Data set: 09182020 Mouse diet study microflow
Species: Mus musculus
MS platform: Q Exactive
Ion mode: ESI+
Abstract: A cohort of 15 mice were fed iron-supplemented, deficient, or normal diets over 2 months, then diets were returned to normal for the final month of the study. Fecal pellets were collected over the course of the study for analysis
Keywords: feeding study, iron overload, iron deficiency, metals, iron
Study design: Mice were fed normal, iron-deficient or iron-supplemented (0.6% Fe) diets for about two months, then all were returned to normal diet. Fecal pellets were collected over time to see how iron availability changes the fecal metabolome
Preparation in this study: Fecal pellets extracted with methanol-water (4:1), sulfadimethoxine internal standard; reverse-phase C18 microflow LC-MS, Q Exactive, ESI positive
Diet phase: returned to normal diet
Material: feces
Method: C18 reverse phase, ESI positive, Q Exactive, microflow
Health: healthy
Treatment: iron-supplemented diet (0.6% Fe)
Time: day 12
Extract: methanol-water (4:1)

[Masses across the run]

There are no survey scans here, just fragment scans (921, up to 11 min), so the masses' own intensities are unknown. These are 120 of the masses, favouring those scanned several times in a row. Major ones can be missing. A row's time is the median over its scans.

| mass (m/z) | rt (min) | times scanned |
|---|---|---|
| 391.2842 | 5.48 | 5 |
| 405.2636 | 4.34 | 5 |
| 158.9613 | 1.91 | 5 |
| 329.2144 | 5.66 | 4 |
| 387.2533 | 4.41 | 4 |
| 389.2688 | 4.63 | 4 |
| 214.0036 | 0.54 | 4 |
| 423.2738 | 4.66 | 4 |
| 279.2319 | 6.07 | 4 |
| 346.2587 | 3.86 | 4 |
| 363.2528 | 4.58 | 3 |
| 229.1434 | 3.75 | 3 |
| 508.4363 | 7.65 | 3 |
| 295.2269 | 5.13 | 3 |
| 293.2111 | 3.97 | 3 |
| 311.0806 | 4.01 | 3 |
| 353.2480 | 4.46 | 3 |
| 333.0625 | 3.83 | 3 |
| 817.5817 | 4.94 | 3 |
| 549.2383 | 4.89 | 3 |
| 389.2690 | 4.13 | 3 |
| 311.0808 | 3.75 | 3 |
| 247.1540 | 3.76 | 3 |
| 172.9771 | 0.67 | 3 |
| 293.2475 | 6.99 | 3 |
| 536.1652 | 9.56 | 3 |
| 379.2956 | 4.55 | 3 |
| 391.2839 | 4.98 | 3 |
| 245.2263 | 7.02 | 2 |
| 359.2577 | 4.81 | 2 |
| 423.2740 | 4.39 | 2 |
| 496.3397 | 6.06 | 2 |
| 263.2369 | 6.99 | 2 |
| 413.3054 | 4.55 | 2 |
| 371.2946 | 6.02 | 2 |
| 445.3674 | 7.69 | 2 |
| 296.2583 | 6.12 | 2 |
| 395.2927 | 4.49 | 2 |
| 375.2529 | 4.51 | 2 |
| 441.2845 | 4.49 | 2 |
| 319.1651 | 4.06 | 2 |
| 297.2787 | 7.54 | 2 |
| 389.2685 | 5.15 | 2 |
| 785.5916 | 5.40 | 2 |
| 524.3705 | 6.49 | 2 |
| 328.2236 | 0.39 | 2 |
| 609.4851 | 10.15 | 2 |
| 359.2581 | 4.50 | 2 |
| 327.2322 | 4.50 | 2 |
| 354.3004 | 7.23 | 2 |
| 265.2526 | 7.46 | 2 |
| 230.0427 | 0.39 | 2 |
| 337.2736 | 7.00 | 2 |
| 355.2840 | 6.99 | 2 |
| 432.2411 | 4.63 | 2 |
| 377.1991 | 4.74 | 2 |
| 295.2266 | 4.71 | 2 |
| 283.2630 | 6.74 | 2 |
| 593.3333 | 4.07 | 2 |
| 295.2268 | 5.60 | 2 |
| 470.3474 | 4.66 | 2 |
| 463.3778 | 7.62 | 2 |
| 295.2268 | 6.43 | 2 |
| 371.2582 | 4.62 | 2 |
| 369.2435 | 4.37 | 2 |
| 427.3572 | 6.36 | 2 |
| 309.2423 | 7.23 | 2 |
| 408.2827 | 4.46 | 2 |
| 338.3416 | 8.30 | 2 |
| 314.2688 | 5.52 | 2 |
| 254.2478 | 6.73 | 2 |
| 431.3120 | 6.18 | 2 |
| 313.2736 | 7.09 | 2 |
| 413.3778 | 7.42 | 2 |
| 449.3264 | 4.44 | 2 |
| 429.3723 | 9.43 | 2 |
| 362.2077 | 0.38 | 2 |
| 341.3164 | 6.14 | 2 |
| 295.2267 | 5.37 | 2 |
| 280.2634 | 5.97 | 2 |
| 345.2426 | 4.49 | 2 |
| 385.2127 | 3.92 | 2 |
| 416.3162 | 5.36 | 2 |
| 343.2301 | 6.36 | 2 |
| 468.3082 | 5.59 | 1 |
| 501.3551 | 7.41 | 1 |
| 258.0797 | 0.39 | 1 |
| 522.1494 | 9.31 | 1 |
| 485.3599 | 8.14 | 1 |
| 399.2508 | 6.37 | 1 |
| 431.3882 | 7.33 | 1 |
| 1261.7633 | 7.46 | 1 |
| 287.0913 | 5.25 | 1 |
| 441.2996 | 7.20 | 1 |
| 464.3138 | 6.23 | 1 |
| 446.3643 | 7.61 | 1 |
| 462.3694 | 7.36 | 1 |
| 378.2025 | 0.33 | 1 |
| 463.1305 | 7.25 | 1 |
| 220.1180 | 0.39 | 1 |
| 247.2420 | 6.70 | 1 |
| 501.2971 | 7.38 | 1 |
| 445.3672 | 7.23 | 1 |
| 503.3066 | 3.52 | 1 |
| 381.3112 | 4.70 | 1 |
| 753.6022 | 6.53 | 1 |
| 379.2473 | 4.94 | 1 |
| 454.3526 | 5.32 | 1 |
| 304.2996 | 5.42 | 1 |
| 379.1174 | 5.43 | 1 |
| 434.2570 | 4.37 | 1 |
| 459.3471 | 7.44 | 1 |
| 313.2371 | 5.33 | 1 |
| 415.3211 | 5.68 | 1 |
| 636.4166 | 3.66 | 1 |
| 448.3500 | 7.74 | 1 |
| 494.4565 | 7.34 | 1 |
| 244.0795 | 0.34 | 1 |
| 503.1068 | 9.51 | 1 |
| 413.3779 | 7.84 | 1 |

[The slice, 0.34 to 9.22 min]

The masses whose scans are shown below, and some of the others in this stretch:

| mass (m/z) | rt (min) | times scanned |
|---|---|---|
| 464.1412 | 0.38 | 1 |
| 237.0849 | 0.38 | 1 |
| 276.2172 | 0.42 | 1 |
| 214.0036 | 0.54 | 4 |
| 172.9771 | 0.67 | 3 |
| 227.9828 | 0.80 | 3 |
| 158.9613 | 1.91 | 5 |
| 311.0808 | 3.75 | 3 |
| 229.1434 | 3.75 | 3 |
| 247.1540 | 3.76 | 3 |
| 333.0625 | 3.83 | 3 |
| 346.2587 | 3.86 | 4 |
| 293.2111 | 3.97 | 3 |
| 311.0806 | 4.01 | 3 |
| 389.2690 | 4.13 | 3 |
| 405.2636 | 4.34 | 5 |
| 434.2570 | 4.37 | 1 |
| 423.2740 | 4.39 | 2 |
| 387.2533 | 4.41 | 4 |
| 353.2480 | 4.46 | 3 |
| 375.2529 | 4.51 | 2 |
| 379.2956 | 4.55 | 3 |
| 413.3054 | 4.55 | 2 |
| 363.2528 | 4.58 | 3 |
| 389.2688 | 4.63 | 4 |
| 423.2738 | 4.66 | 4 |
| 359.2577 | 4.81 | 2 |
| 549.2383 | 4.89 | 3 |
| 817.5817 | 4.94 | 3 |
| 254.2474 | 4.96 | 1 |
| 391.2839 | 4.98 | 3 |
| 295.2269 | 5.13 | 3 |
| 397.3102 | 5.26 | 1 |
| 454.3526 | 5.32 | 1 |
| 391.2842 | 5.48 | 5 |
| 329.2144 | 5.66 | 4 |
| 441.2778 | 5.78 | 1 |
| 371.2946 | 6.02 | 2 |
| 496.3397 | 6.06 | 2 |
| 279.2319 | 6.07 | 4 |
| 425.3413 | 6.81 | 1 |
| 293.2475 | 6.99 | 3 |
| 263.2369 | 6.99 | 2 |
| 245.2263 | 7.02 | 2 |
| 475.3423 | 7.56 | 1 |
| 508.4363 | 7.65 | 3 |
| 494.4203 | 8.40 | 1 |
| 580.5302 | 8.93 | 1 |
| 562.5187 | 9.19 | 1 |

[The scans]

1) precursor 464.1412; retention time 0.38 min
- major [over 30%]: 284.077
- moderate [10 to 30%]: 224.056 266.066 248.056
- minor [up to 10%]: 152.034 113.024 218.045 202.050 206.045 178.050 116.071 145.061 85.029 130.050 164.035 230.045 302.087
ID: By mass alone: 113.024 C5H5O3+. Ranked ion formulas (unconfirmed): C18H26NO13+, score 0.22. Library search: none.

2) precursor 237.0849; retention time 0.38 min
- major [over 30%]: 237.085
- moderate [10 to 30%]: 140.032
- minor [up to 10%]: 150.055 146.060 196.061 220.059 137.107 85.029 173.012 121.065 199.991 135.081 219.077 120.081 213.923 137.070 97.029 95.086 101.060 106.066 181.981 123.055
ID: Losses from the precursor: NH3 to 220.059. By mass alone: 137.107 C8H13N2+, 123.055 C6H7N2O+, 106.066 C7H8N+, 101.060 C5H9O2+, 97.029 C5H5O2+, 85.029 C4H5O2+. Ranked ion formulas (unconfirmed): C9H14N2NaO4+, score 0.23. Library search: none.

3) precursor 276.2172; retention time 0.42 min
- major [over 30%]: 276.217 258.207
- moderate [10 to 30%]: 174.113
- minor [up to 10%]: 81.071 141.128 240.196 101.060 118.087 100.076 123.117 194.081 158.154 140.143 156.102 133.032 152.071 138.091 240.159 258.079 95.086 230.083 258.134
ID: Likely formula C14H29NO4 ([M+H]+, ion C14H30NO4+). This scan alone may not settle the call. (p = 0.79).
Fragment ions:
- m/z 81.071 C6H9+
- m/z 95.086 C7H11+
- m/z 100.076 C5H10NO+
- m/z 101.060 C5H9O2+
- m/z 118.087 C5H12NO2+
- m/z 123.117 C9H15+
- m/z 138.091 C8H12NO+
- m/z 140.143 C9H18N+
- m/z 141.128 C9H17O+
- m/z 158.154 C9H20NO+
- m/z 174.113 C8H16NO3+
- m/z 240.196 C14H26NO2+
- m/z 258.207 C14H28NO3+
- m/z 276.217 C14H30NO4+ (precursor)

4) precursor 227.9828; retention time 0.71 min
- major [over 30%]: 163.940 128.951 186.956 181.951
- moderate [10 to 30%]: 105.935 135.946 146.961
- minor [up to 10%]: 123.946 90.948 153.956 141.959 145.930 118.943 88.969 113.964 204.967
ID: Likely inorganic or metal-containing ion. (p = 0.80)

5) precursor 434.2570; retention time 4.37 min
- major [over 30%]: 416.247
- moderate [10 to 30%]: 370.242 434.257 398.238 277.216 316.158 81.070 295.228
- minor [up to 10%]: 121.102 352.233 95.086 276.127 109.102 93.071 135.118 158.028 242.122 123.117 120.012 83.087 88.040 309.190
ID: Likely formula C21H39NO6S ([M+H]+, ion C21H40NO6S+). (p = 0.88).
Fragment ions:
- m/z 81.070 C6H9+
- m/z 83.087 C6H11+
- m/z 88.040 C3H6NO2+
- m/z 93.071 C7H9+
- m/z 95.086 C7H11+
- m/z 109.102 C8H13+
- m/z 120.012 C3H6NO2S+
- m/z 123.117 C9H15+
- m/z 158.028 C6H8NO2S+
- m/z 242.122 C12H20NO2S+
- m/z 276.127 C12H22NO4S+
- m/z 295.228 C18H31O3+
- m/z 316.158 C15H26NO4S+
- m/z 370.242 C20H36NO3S+
- m/z 398.238 C21H36NO4S+
- m/z 416.247 C21H38NO5S+
- m/z 434.257 C21H40NO6S+ (precursor)

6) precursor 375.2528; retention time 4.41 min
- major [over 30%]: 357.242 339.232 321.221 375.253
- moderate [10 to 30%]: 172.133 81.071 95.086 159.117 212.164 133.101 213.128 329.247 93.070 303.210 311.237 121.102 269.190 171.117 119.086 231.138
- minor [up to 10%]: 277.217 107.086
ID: Composition C23H35O4+; not identified further. (p = 1.00).
Fragment ions:
- m/z 81.071 C6H9+
- m/z 93.070 C7H9+
- m/z 95.086 C7H11+
- m/z 107.086 C8H11+
- m/z 119.086 C9H11+
- m/z 133.101 C10H13+
- m/z 159.117 C12H15+
- m/z 171.117 C13H15+
- m/z 213.128 C15H17O+
- m/z 231.138 C15H19O2+
- m/z 269.190 C19H25O+
- m/z 277.217 C18H29O2+
- m/z 311.237 C22H31O+
- m/z 321.221 C23H29O+
- m/z 329.247 C22H33O2+
- m/z 339.232 C23H31O2+
- m/z 375.253 C23H35O4+ (precursor)
Candidates, with the chance of each:
- CC(CC(=O)O)C1CCC2C3C(=O)CC4CC(=O)CCC4(C)C3CCC12C as [M+H]+ (0.16)
- CC(CC(=O)O)C1CCC2C3C(=O)CC4CC(O)CCC4(C)C3CC(O)C12C as [M+H-H2O]+ (0.06)
- not listed (0.78)

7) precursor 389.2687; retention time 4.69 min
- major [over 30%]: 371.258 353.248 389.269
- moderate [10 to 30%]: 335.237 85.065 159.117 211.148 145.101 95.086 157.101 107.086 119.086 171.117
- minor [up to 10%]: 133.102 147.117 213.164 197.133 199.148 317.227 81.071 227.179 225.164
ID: Composition C24H37O4+; not identified further. This scan alone may not settle the call. (p = 0.98).
Fragment ions:
- m/z 81.071 C6H9+
- m/z 85.065 C5H9O+
- m/z 95.086 C7H11+
- m/z 107.086 C8H11+
- m/z 119.086 C9H11+
- m/z 133.102 C10H13+
- m/z 145.101 C11H13+
- m/z 147.117 C11H15+
- m/z 157.101 C12H13+
- m/z 159.117 C12H15+
- m/z 171.117 C13H15+
- m/z 197.133 C15H17+
- m/z 199.148 C15H19+
- m/z 211.148 C16H19+
- m/z 213.164 C16H21+
- m/z 225.164 C17H21+
- m/z 227.179 C17H23+
- m/z 317.227 C24H29+
- m/z 335.237 C24H31O+
- m/z 353.248 C24H33O2+
- m/z 371.258 C24H35O3+
- m/z 389.269 C24H37O4+ (precursor)

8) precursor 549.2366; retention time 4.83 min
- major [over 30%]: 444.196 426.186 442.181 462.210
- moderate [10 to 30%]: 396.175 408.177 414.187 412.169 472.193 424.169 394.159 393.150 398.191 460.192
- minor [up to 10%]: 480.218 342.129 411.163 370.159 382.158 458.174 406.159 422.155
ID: No confident formula. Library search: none.

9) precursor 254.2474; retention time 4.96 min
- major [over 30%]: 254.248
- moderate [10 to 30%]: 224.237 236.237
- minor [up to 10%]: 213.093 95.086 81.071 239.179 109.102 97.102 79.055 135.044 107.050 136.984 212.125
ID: Composition C16H32NO+; not identified further. This scan alone may not settle the call. (p = 0.95).
Fragment ions:
- m/z 79.055 C6H7+
- m/z 81.071 C6H9+
- m/z 95.086 C7H11+
- m/z 97.102 C7H13+
- m/z 109.102 C8H13+
- m/z 224.237 C15H30N+
- m/z 236.237 C16H30N+
- m/z 254.248 C16H32NO+ (precursor)

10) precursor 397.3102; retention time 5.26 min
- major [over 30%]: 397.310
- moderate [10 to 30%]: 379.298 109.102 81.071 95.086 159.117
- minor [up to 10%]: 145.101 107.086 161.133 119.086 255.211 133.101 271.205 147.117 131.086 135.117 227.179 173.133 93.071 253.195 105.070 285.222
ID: Composition C27H41O2+; not identified further. (p = 1.00). Class: Steroids and steroid derivatives.
Fragment ions:
- m/z 81.071 C6H9+
- m/z 93.071 C7H9+
- m/z 95.086 C7H11+
- m/z 105.070 C8H9+
- m/z 107.086 C8H11+
- m/z 109.102 C8H13+
- m/z 119.086 C9H11+
- m/z 131.086 C10H11+
- m/z 133.101 C10H13+
- m/z 145.101 C11H13+
- m/z 147.117 C11H15+
- m/z 159.117 C12H15+
- m/z 161.133 C12H17+
- m/z 173.133 C13H17+
- m/z 227.179 C17H23+
- m/z 253.195 C19H25+
- m/z 255.211 C19H27+
- m/z 271.205 C19H27O+
- m/z 285.222 C20H29O+
- m/z 397.310 C27H41O2+ (precursor)

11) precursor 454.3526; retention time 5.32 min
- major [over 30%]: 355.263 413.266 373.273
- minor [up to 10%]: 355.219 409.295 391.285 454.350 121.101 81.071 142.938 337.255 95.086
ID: Ion formula probably C26H48NO5+. (p = 0.70).
Fragment ions:
- m/z 355.263 C24H35O2+
- m/z 373.273 C24H37O3+
- m/z 391.285 C24H39O4+
- m/z 409.295 C24H41O5+
- m/z 454.350 C26H48NO5+ (precursor)
Candidates for C26H44O5 [M+NH4]+, with the chance of each:
- CCOC1CCC2(C)C(C1)CC(O)C1C2CC(O)C2(C)C(C(C)CCC(=O)O)CCC12 (0.07)
- CCOC(=O)CCC(C)C1CCC2C3C(O)CC4CC(O)CCC4(C)C3CC(O)C12C (0.06)
- COC1CCC2(C)C(C1)CC(OC)C1C2CC(O)C2(C)C(C(C)CCC(=O)O)CCC12 (0.03)
- CCOC1CC2CC(O)CCC2(C)C2CC(O)C3(C)C(C(C)CCC(=O)O)CCC3C12 (0.03)
- not listed (0.81)

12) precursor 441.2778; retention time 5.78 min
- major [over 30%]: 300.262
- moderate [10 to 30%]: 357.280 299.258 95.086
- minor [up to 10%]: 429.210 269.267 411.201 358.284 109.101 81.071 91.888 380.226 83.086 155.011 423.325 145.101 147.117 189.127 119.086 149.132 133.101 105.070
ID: By mass alone: 109.101 C8H13+, 95.086 C7H11+, 81.071 C6H9+. No confident formula. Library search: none.

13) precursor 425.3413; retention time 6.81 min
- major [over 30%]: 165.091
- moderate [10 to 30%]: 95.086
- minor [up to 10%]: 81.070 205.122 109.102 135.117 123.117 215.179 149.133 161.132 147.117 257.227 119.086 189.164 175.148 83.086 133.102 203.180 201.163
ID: Tentatively alpha-Tocotrienol, CC(C)=CCCC(C)=CCCC(C)=CCCC1(C)CCc2c(C)c(O)c(C)c(C)c2O1 (C29H44O2, [M+H]+). (p = 0.62). Class: Prenol lipids.
Fragment ions:
- m/z 81.070 C6H9+
- m/z 95.086 C7H11+
- m/z 109.102 C8H13+
- m/z 123.117 C9H15+
- m/z 147.117 C11H15+
- m/z 149.133 C11H17+
- m/z 161.132 C12H17+
- m/z 165.091 C10H13O2+
- m/z 205.122 C13H17O2+
- m/z 215.179 C16H23+
- m/z 257.227 C19H29+
Candidates for C29H44O2 [M+H]+, with the chance of each:
- alpha-Tocotrienol, CC(C)=CCCC(C)=CCCC(C)=CCCC1(C)CCc2c(C)c(O)c(C)c(C)c2O1 (0.62)
- C=CC(=C(C)CCC=C(C)CCCC(C)C)C1(C)CCc2c(C)c(O)c(C)c(C)c2O1 (0.03)
- not listed (0.35)

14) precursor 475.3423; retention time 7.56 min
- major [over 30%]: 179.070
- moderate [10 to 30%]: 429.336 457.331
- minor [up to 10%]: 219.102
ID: Composition C29H47O5+; not identified further. This scan alone may not settle the call. (p = 0.97).
Fragment ions:
- m/z 179.070 C10H11O3+
- m/z 219.102 C13H15O3+
- m/z 429.336 C28H45O3+
- m/z 457.331 C29H45O4+

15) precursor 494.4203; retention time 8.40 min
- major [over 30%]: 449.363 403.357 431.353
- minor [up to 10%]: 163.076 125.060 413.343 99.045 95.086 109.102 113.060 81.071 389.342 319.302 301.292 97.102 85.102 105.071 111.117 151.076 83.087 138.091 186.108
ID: Ion formula probably C30H56NO4+. (p = 0.88).
Fragment ions:
- m/z 81.071 C6H9+
- m/z 85.102 C6H13+
- m/z 95.086 C7H11+
- m/z 97.102 C7H13+
- m/z 99.045 C5H7O2+
- m/z 109.102 C8H13+
- m/z 113.060 C6H9O2+
- m/z 125.060 C7H9O2+
- m/z 163.076 C10H11O2+
- m/z 389.342 C26H45O2+
- m/z 403.357 C27H47O2+
- m/z 413.343 C28H45O2+
- m/z 431.353 C28H47O3+
- m/z 449.363 C28H49O4+

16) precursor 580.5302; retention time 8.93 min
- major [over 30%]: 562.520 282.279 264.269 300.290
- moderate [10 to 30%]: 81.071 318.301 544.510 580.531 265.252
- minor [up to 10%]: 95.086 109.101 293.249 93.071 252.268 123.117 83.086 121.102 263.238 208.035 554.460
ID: Tentatively the lipid Cer 36:2;O3 (C36H69NO4, [M+H]+). (p = 0.65).
Fragment ions:
- m/z 81.071 C6H9+
- m/z 83.086 C6H11+
- m/z 93.071 C7H9+
- m/z 95.086 C7H11+
- m/z 109.101 C8H13+
- m/z 123.117 C9H15+
- m/z 263.238 C18H31O+
- m/z 264.269 C18H34N+
- m/z 265.252 C18H33O+
- m/z 282.279 C18H36NO+
- m/z 300.290 C18H38NO2+
- m/z 318.301 C18H40NO3+
- m/z 544.510 C36H66NO2+
- m/z 562.520 C36H68NO3+
- m/z 580.531 C36H70NO4+ (precursor)

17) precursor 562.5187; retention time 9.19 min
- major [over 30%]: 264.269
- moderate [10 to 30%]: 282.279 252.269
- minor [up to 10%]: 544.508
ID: Level 3: Cer 18:1;O2/18:2 | C36H67NO3 | [M+H]+. Double-bond positions are not determined.
Fragment ions:
- m/z 252.269 C17H34N+
- m/z 264.269 C18H34N+
- m/z 282.279 C18H36NO+
- m/z 544.508 C36H66NO2+

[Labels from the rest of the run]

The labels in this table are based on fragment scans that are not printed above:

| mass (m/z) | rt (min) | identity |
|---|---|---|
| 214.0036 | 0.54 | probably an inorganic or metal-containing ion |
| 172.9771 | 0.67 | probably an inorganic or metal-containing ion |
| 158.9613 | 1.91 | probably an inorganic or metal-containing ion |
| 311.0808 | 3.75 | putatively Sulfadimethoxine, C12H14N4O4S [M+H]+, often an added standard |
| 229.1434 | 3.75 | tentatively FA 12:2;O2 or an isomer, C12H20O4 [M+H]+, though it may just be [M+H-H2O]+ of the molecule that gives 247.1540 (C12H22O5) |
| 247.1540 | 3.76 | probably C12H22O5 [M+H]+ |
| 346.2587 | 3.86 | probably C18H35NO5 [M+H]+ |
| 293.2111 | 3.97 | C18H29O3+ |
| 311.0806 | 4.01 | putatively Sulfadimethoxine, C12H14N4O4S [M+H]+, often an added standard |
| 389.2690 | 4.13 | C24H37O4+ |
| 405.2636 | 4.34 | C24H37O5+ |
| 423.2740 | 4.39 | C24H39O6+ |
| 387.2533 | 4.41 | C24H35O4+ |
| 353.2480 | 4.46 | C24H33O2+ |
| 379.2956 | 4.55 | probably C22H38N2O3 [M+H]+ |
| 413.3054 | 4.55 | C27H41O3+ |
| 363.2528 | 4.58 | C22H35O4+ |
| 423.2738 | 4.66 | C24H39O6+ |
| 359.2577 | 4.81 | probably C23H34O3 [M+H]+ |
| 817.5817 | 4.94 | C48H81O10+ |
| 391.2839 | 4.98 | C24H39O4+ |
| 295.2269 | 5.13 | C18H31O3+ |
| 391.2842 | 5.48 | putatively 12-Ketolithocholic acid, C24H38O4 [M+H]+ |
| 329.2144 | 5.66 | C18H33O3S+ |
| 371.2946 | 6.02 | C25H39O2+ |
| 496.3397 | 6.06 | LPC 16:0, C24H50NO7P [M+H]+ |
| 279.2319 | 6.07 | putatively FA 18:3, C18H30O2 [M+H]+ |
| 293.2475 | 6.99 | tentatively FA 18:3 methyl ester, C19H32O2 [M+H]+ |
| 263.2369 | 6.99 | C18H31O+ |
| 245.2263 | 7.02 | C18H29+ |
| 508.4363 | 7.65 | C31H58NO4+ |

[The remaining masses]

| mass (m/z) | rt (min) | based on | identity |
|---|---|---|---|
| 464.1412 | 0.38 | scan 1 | unlabelled |
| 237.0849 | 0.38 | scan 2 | unlabelled |
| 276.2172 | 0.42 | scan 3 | probably C14H29NO4 [M+H]+ |
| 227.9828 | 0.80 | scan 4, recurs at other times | probably an inorganic or metal-containing ion (perhaps background, or a peak's tail) |
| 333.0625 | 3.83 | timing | probably [M+Na]+ of the molecule that gives 311.0808 (putatively Sulfadimethoxine), often an added standard |
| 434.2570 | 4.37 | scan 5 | probably C21H39NO6S [M+H]+ |
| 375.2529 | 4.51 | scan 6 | C23H35O4+ |
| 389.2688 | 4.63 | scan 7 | probably C24H37O4+ |
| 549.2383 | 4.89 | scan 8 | unlabelled |
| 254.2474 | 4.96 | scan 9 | probably C16H32NO+ |
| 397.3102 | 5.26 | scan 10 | C27H41O2+ |
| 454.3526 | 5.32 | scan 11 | tentatively C26H48NO5+ |
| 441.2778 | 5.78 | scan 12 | unlabelled |
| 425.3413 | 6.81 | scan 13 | tentatively alpha-Tocotrienol, C29H44O2 [M+H]+ |
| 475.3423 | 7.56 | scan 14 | probably C29H47O5+ |
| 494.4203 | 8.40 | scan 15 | tentatively C30H56NO4+ |
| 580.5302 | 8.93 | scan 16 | tentatively Cer 36:2;O3, C36H69NO4 [M+H]+ |
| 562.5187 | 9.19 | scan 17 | Cer 18:1;O2/18:2, C36H67NO3 [M+H]+ |

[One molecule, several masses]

- At 3.75 min, 2 masses probably come from one molecule, putatively Sulfadimethoxine (C12H14N4O4S), often an added standard: 311.0808 [M+H]+ and 333.0625 [M+Na]+.